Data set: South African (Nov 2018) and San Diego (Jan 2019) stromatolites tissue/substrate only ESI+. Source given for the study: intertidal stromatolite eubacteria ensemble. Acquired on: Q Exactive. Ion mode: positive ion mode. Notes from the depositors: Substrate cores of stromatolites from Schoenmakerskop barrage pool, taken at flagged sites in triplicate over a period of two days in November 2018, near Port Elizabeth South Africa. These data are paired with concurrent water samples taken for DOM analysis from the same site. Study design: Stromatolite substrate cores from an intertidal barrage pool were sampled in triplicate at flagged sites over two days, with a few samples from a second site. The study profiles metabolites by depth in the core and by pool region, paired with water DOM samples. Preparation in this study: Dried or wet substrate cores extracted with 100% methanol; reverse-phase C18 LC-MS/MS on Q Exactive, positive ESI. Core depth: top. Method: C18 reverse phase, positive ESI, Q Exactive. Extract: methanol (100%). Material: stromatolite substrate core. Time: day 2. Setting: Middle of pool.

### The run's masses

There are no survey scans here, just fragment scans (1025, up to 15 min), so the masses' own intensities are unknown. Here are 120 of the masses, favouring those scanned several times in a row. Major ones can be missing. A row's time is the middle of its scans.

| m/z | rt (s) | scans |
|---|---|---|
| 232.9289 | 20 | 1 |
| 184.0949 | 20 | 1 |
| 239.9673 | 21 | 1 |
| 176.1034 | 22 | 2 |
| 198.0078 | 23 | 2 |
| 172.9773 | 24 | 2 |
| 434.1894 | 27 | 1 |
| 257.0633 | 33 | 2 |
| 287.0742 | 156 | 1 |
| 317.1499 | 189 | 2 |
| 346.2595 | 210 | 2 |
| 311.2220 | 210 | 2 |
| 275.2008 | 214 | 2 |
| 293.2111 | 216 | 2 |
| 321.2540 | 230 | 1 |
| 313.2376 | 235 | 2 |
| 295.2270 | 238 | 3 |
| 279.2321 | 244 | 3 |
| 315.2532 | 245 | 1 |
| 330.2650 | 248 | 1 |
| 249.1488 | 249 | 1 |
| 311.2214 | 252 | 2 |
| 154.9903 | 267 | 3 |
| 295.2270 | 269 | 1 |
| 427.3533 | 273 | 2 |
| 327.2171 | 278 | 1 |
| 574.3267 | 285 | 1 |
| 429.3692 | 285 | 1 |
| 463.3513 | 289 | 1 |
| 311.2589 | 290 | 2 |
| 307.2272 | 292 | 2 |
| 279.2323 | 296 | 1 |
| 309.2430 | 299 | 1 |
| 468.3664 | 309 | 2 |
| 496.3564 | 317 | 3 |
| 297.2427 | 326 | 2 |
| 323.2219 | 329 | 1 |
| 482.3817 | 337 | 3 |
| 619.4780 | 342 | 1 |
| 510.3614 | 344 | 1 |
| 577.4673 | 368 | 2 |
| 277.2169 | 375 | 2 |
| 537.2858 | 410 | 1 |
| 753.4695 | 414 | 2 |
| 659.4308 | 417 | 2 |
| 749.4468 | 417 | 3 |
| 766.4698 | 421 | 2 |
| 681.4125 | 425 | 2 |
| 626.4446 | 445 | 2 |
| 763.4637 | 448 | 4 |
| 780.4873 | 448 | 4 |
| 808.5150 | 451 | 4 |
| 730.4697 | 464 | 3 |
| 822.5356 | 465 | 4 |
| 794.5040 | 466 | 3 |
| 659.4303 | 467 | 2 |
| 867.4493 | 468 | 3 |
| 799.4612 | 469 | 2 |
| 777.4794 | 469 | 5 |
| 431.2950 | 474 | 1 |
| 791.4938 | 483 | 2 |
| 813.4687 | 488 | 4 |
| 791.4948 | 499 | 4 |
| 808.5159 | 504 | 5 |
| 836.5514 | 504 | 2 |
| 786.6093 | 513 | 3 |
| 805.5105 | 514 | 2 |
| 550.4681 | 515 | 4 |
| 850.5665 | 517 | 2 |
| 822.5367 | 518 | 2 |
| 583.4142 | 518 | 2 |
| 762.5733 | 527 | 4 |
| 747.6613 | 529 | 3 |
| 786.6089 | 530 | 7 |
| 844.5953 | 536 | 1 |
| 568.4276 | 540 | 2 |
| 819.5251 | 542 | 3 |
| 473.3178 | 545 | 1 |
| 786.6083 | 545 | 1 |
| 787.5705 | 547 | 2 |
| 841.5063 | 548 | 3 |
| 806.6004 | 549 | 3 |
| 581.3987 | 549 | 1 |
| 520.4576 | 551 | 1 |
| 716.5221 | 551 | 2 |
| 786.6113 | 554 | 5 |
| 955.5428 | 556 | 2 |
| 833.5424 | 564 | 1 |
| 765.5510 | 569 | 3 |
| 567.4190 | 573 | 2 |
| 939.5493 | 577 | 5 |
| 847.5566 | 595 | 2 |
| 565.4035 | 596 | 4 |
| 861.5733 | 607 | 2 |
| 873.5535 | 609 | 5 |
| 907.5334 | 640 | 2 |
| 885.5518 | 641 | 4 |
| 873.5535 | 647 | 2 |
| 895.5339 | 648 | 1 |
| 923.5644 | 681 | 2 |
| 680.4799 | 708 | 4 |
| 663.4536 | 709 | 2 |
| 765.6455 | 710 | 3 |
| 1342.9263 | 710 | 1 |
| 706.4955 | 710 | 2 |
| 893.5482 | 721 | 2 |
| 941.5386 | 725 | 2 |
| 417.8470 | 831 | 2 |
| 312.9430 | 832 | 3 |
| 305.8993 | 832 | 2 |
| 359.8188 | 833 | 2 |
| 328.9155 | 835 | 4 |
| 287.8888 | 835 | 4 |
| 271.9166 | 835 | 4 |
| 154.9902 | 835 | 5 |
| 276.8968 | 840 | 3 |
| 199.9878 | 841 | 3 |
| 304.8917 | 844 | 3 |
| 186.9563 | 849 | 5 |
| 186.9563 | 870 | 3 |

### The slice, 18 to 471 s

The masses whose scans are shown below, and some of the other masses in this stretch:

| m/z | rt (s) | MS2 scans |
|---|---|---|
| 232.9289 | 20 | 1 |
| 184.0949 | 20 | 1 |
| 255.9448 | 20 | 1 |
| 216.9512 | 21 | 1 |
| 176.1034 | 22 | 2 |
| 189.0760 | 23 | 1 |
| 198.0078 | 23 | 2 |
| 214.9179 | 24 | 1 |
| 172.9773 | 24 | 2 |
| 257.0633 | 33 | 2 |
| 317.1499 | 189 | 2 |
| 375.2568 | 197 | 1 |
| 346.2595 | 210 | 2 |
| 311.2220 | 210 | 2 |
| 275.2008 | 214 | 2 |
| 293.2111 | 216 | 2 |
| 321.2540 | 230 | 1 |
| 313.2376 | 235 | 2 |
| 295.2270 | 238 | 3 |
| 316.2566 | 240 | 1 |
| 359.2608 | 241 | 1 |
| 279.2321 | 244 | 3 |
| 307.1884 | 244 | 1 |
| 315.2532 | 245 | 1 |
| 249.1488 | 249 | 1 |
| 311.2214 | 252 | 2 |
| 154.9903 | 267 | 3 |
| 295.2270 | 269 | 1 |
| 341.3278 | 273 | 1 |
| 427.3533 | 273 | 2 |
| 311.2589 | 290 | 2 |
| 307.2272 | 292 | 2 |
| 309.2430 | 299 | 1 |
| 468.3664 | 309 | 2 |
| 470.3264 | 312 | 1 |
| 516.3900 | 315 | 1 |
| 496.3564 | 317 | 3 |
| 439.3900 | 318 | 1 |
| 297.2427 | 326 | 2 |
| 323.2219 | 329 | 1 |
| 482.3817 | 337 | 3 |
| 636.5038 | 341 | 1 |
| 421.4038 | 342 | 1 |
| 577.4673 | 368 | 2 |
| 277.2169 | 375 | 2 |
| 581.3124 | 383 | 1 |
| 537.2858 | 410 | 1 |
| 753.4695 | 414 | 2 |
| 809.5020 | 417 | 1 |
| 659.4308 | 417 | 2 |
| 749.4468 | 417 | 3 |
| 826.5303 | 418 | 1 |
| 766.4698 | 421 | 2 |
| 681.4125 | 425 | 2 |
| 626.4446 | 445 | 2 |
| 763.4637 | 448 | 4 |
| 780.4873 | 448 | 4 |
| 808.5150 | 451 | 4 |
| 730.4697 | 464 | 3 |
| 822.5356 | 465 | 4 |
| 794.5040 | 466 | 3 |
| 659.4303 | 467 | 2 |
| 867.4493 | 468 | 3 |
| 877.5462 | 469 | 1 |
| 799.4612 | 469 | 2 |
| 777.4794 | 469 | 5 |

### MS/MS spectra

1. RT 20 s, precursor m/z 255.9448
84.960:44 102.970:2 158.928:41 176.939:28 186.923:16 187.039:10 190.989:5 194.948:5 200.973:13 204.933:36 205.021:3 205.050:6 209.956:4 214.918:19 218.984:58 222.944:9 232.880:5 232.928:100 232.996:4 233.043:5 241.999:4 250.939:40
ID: Reads as inorganic or metal-containing ion.

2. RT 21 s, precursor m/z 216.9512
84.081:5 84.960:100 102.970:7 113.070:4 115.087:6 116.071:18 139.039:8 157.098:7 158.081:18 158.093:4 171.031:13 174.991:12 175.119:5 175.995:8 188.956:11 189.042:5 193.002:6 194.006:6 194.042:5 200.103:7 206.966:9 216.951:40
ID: Reads as inorganic or metal-containing ion. A better scan would help confirm this.

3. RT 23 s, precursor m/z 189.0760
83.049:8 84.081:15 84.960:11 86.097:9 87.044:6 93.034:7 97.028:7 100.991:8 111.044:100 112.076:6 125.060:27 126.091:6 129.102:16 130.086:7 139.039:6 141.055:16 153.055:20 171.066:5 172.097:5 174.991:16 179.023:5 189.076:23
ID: Precursor loses 2 H2O to 153.055, CH2O2 + H2O to 125.060. Small ions: 141.055 C7H9O3+, 126.091 C7H12NO+, 125.060 C7H9O2+, 112.076 C6H10NO+, 111.044 C6H7O2+, 97.028 C5H5O2+, 87.044 C4H7O2+, 84.081 C5H10N+, 83.049 C5H7O+.

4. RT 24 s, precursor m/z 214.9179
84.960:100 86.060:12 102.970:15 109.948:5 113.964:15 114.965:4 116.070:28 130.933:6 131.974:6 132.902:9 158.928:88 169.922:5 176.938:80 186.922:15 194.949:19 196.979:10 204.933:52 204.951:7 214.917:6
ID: Reads as inorganic or metal-containing ion.

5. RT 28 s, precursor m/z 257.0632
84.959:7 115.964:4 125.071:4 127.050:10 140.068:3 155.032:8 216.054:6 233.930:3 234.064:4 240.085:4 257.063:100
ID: Tentative composition C9H14NaO7+. A better scan would help confirm this.

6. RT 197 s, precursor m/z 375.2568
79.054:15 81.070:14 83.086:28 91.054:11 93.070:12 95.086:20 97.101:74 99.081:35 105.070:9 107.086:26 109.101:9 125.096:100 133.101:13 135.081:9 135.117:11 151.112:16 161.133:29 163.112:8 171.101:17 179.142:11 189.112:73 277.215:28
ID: Formula candidates: C20H39O4S+ 0.53. The first would be C20H38O4S as [M+H]+. Assuming C20H39O4S+: assigned product ions: 277.215 C18H29O2+, 189.112 C9H17O4+, 179.142 C12H19O+, 171.101 C9H15O3+, 163.112 C11H15O+, 161.133 C12H17+, 151.112 C10H15O+, 135.117 C10H15+, 135.081 C9H11O+, 133.101 C10H13+, 125.096 C8H13O+, 109.101 C8H13+, 107.086 C8H11+, 105.070 C8H9+, 99.081 C6H11O+, 97.101 C7H13+, 95.086 C7H11+, 93.070 C7H9+, 91.054 C7H7+, 83.086 C6H11+, 81.070 C6H9+, 79.054 C6H7+.

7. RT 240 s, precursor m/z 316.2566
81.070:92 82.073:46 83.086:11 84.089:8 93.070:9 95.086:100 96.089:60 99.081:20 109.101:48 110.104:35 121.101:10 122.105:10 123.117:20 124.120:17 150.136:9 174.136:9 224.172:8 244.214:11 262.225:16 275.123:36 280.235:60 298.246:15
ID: Tentative composition C18H35O4+. What was isolated is the M+1 isotope of that ion.

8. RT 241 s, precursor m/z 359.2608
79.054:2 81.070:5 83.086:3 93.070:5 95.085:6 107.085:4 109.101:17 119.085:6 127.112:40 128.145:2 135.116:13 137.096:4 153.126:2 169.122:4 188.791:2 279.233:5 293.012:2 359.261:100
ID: Small ions: 169.122 C10H17O2+, 137.096 C9H13O+, 135.116 C10H15+, 127.112 C8H15O+, 119.085 C9H11+, 109.101 C8H13+, 107.085 C8H11+, 95.085 C7H11+, 93.070 C7H9+, 83.086 C6H11+, 81.070 C6H9+, 79.054 C6H7+. Formula candidates: C20H39O3S+ 0.20.

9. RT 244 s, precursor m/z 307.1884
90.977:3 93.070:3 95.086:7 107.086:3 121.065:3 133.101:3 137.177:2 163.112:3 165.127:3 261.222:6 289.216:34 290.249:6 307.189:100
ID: Composition C16H28NaO4+; not identified further. This ion alone may not settle the call.

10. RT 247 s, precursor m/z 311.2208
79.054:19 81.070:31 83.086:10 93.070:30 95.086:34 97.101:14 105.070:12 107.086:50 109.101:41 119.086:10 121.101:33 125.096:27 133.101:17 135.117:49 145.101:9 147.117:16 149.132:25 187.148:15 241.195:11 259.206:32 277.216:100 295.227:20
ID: Composition C18H31O4+; not identified further.
Annotated peaks:
- 79.054 C6H7+
- 81.070 C6H9+
- 83.086 C6H11+
- 93.070 C7H9+
- 95.086 C7H11+
- 97.101 C7H13+
- 105.070 C8H9+
- 107.086 C8H11+
- 109.101 C8H13+
- 119.086 C9H11+
- 121.101 C9H13+
- 125.096 C8H13O+
- 133.101 C10H13+
- 135.117 C10H15+
- 145.101 C11H13+
- 147.117 C11H15+
- 149.132 C11H17+

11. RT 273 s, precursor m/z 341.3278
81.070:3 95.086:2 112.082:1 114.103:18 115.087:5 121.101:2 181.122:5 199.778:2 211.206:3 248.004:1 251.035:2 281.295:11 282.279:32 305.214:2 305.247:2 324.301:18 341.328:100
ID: Ion C19H41N4O+, likely [M+H]+ of C19H40N4O; structure open.
Annotated peaks:
- 81.070 C6H9+
- 95.086 C7H11+
- 114.103 C5H12N3+
- 115.087 C5H11N2O+
- 121.101 C9H13+
- 211.206 C14H27O+
- 281.295 C18H37N2+ (CH4N2O lost)
- 282.279 C18H36NO+ (CH5N3 lost)
- 324.301 C19H38N3O+ (NH3 lost)
- 341.328 C19H41N4O+ precursor

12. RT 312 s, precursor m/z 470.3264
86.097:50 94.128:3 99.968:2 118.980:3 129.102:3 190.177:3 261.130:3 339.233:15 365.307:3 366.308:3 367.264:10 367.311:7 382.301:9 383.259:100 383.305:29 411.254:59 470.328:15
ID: Precursor loses C3H9N to 411.254. Small ions: 86.097 C5H12N+.

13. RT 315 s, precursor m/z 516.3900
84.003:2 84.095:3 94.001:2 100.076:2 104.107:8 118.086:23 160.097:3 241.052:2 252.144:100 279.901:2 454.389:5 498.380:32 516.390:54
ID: Tentatively LDGCC 18:1, CCCCCCCCC=CCCCCCCCC(=O)OCC(O)COC(OCC[N+](C)(C)C)C(=O)[O-] or a related isomer (C28H53NO7, [M+H]+).
Chance of each structure for C28H53NO7 [M+H]+:
- LDGCC 18:1, CCCCCCCCC=CCCCCCCCC(=O)OCC(O)COC(OCC[N+](C)(C)C)C(=O)[O-] (0.28)
- none of these (0.72)
Annotated peaks:
- 104.107 C5H14NO+
- 118.086 C5H12NO2+
- 252.144 C10H22NO6+
- 454.389 C27H52NO4+ (CH2O3 lost)
- 498.380 C28H52NO6+ (H2O lost)
- 516.390 C28H54NO7+ precursor

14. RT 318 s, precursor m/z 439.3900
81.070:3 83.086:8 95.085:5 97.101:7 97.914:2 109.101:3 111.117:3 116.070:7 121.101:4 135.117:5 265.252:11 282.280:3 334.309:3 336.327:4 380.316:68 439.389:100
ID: Composition C26H51N2O3+; not identified further. A better scan would help confirm this.
Annotated peaks:
- 81.070 C6H9+
- 83.086 C6H11+
- 95.085 C7H11+
- 97.101 C7H13+
- 111.117 C8H15+
- 116.070 C5H10NO2+
- 121.101 C9H13+
- 135.117 C10H15+
- 265.252 C18H33O+
- 282.280 C18H36NO+
- 336.327 C22H42NO+
- 380.316 C23H42NO3+ (C3H9N lost)
- 439.389 C26H51N2O3+ precursor

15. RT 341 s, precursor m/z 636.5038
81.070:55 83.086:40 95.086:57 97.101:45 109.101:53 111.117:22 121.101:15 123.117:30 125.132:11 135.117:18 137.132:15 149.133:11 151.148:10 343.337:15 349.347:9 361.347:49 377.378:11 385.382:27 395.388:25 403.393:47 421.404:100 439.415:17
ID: Tentative composition C34H70NO9+. This ion alone may not settle the call.
Annotated peaks:
- 81.070 C6H9+
- 83.086 C6H11+
- 95.086 C7H11+
- 97.101 C7H13+
- 109.101 C8H13+
- 111.117 C8H15+
- 121.101 C9H13+
- 123.117 C9H15+
- 125.132 C9H17+
- 135.117 C10H15+
- 137.132 C10H17+
- 149.133 C11H17+
- 151.148 C11H19+
- 343.337 C25H43+
- 349.347 C24H45O+
- 395.388 C26H51O2+
- 439.415 C28H55O3+

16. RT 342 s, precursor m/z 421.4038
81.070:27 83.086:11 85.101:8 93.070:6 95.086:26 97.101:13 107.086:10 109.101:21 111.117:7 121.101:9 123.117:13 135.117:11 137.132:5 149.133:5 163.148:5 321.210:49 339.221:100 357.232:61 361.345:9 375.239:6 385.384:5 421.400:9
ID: Small ions: 163.148 C12H19+, 149.133 C11H17+, 137.132 C10H17+, 135.117 C10H15+, 123.117 C9H15+, 121.101 C9H13+, 111.117 C8H15+, 109.101 C8H13+, 107.086 C8H11+, 97.101 C7H13+, 95.086 C7H11+, 93.070 C7H9+, 85.101 C6H13+, 83.086 C6H11+, 81.070 C6H9+.

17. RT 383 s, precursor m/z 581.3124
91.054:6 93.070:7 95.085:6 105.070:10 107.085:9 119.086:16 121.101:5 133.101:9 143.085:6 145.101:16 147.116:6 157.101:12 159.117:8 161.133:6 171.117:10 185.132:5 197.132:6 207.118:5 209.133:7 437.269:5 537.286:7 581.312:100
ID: Small ions: 171.117 C13H15+, 161.133 C12H17+, 159.117 C12H15+, 157.101 C12H13+, 147.116 C11H15+, 145.101 C11H13+, 143.085 C11H11+, 133.101 C10H13+, 121.101 C9H13+, 119.086 C9H11+, 107.085 C8H11+, 105.070 C8H9+, 95.085 C7H11+, 93.070 C7H9+, 91.054 C7H7+. Formula candidates: C34H45O8+ 0.44.

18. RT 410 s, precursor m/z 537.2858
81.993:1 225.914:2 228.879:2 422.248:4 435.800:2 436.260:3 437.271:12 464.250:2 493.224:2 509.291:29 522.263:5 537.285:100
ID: Ion C33H37N4O3+, likely [M+H]+ of C33H36N4O3; structure open. Likely class: Tetrapyrroles and derivatives.
Chance of each structure for C33H36N4O3 [M+H]+:
- C=Cc1c(C)c2[nH]c1=CC1=NC(=Cc3[nH]c4c(c3C)C(=O)OC(=O)C4C3N=C(C=2)C(C)C3CCC)C(CC)=C1C (0.13)
- C=Cc1c(C)c2cc3nc(c(C)c4nc(cc5[nH]c(cc1[nH]2)c(C)c5CC)C(C)=C4)C(CCC(=O)OC=O)C3C (0.10)
- C=Cc1c2[nH]c(c1C)C=C1NC(=C3CC(=O)OC(=O)c4c3[nH]c(c4C)C=c3[nH]c(c(C)c3CC)=C2)C(CC)C1C (0.04)
- none of these (0.73)
Annotated peaks:
- 81.993 C3NO2+
- 422.248 C30H32NO+
- 493.224 C30H29N4O3+ (C3H8 lost)
- 509.291 C32H37N4O2+ (CO lost)
- 522.263 C32H34N4O3+•
- 537.285 C33H37N4O3+ precursor

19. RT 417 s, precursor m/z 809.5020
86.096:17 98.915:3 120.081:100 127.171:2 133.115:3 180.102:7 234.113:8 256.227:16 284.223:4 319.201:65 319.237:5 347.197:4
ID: Small ions: 120.081 C8H10N+, 86.096 C5H12N+.

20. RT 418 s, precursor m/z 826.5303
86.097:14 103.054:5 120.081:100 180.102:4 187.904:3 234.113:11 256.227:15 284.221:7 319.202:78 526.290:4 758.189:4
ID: Small ions: 120.081 C8H10N+, 86.097 C5H12N+.

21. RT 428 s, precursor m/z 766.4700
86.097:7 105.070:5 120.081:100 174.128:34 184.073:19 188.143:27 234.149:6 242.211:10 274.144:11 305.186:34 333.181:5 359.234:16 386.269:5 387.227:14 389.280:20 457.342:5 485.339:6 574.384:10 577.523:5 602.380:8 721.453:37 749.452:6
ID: Small ions: 174.128 C12H16N+, 120.081 C8H10N+, 105.070 C8H9+, 86.097 C5H12N+.

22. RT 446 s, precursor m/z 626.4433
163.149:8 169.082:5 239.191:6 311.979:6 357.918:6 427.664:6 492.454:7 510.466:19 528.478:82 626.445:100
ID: Tentative composition C35H64NO6S+.
Chance of each structure for C35H63NO6S [M+H]+:
- CC(CCC(OS(=O)(=O)O)C(O)C(O)CN)C1CCC2(C)C1CCC1(C)C2CCC2C3(C)CCCC(C)(C)C3CCC21C (in silico) (0.09)
- CC(CCC(O)C(O)C(CN)OS(=O)(=O)O)C1CCC2(C)C1CCC1(C)C2CCC2C3(C)CCCC(C)(C)C3CCC21C (in silico) (0.06)
- none of these (0.85)
Annotated peaks:
- 163.149 C12H19+
- 528.478 C35H62NO2+ (H2O4S lost)
- 626.445 C35H64NO6S+ precursor

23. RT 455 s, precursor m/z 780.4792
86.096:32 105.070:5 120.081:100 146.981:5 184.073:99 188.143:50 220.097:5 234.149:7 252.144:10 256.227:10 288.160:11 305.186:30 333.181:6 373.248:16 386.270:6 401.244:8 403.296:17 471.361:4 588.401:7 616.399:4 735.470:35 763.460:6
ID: Probably PS 36:6, C42H70NO10P, as [M+H]+.
Annotated peaks:
- 86.096 C5H12N+
- 105.070 C8H9+
- 120.081 C8H10N+
- 184.073 C5H15NO4P+
- 188.143 C13H18N+
- 220.097 C12H14NO3+
- 234.149 C14H20NO2+
- 252.144 C10H22NO6+
- 256.227 C15H30NO2+
- 288.160 C17H22NO3+
- 386.270 C24H36NO3+
- 403.296 C22H44O4P+
- 471.361 C27H52O4P+
- 588.401 C31H59NO7P+

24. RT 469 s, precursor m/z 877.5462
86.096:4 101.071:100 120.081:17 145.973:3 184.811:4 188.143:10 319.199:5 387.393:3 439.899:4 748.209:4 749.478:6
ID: Small ions: 120.081 C8H10N+, 101.071 C4H9N2O+.

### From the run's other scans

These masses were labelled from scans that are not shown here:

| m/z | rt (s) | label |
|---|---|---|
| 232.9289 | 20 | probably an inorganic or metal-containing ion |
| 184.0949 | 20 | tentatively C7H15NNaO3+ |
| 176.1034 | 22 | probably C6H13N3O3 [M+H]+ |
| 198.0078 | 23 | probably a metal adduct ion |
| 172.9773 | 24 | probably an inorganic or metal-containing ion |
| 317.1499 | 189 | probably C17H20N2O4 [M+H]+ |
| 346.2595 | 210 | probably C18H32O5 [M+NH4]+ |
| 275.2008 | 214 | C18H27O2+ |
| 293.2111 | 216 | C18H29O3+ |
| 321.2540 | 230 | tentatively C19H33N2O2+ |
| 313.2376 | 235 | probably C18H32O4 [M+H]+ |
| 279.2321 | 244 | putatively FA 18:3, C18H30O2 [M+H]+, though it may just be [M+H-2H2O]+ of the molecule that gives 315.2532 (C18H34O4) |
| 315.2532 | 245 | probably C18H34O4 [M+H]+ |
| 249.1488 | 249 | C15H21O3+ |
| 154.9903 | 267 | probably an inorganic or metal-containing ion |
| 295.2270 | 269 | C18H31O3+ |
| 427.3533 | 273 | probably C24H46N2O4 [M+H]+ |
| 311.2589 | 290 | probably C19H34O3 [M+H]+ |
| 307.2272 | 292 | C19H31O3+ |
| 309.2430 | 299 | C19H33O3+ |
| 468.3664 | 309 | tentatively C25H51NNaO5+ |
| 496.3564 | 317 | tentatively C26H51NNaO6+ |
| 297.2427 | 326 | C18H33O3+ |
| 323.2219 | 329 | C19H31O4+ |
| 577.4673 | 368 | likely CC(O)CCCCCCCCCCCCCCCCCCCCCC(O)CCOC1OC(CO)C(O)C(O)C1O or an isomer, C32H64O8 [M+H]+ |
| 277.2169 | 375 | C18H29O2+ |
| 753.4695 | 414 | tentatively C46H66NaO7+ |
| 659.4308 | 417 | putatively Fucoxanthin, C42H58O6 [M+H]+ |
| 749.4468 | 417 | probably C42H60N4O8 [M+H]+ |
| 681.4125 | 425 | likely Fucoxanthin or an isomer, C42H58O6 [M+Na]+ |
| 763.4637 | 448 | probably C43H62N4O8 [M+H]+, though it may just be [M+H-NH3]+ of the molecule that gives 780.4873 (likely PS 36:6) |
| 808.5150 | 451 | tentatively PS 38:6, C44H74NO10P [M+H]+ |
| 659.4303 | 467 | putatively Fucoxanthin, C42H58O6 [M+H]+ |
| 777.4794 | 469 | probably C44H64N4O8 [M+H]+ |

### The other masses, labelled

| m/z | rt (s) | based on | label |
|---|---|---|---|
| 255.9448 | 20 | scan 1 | probably an inorganic or metal-containing ion |
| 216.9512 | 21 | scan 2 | probably an inorganic or metal-containing ion |
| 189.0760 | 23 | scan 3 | no label |
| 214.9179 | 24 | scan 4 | probably an inorganic or metal-containing ion |
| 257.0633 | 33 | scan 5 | tentatively C9H14NaO7+ |
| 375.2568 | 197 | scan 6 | no label |
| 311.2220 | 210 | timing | probably [M+H-H2O]+ of the molecule that gives 346.2595 (C18H32O5) |
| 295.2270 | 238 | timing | probably [M+H-H2O]+ of the molecule that gives 313.2376 (C18H32O4) |
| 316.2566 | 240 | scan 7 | perhaps an isotope peak of C18H35O4+ |
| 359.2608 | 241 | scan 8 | no label |
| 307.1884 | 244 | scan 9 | probably C16H28NaO4+ |
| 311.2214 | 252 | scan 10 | C18H31O4+ |
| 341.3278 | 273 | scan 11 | probably C19H40N4O [M+H]+ |
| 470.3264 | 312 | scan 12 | no label |
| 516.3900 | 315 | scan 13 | tentatively LDGCC 18:1 or an isomer, C28H53NO7 [M+H]+ |
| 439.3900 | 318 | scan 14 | probably C26H51N2O3+ |
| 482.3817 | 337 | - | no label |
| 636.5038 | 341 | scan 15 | tentatively C34H70NO9+ |
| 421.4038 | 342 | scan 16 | no label |
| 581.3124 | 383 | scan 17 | no label |
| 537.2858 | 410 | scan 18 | probably C33H36N4O3 [M+H]+ |
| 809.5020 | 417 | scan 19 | no label |
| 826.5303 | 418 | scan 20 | no label |
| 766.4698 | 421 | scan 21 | no label |
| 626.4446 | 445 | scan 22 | tentatively C35H64NO6S+ |
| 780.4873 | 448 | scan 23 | likely PS 36:6, C42H70NO10P [M+H]+ |
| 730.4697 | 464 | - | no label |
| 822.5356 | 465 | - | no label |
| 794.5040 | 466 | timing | probably [M+NH4]+ of the molecule that gives 777.4794 (C44H64N4O8) |
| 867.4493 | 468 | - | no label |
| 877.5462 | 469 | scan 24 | no label |
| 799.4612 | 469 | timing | probably [M+Na]+ of the molecule that gives 777.4794 (C44H64N4O8) |

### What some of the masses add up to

- At 210 s, 2 masses probably come from one molecule, C18H32O5: 346.2595 [M+NH4]+ and 311.2220 [M+H-H2O]+.
- At 235 s, 2 masses probably come from one molecule, C18H32O4: 313.2376 [M+H]+ and 295.2270 [M+H-H2O]+.
- At 469 s, 3 masses probably come from one molecule, C44H64N4O8: 777.4794 [M+H]+, 799.4612 [M+Na]+ and 794.5040 [M+NH4]+.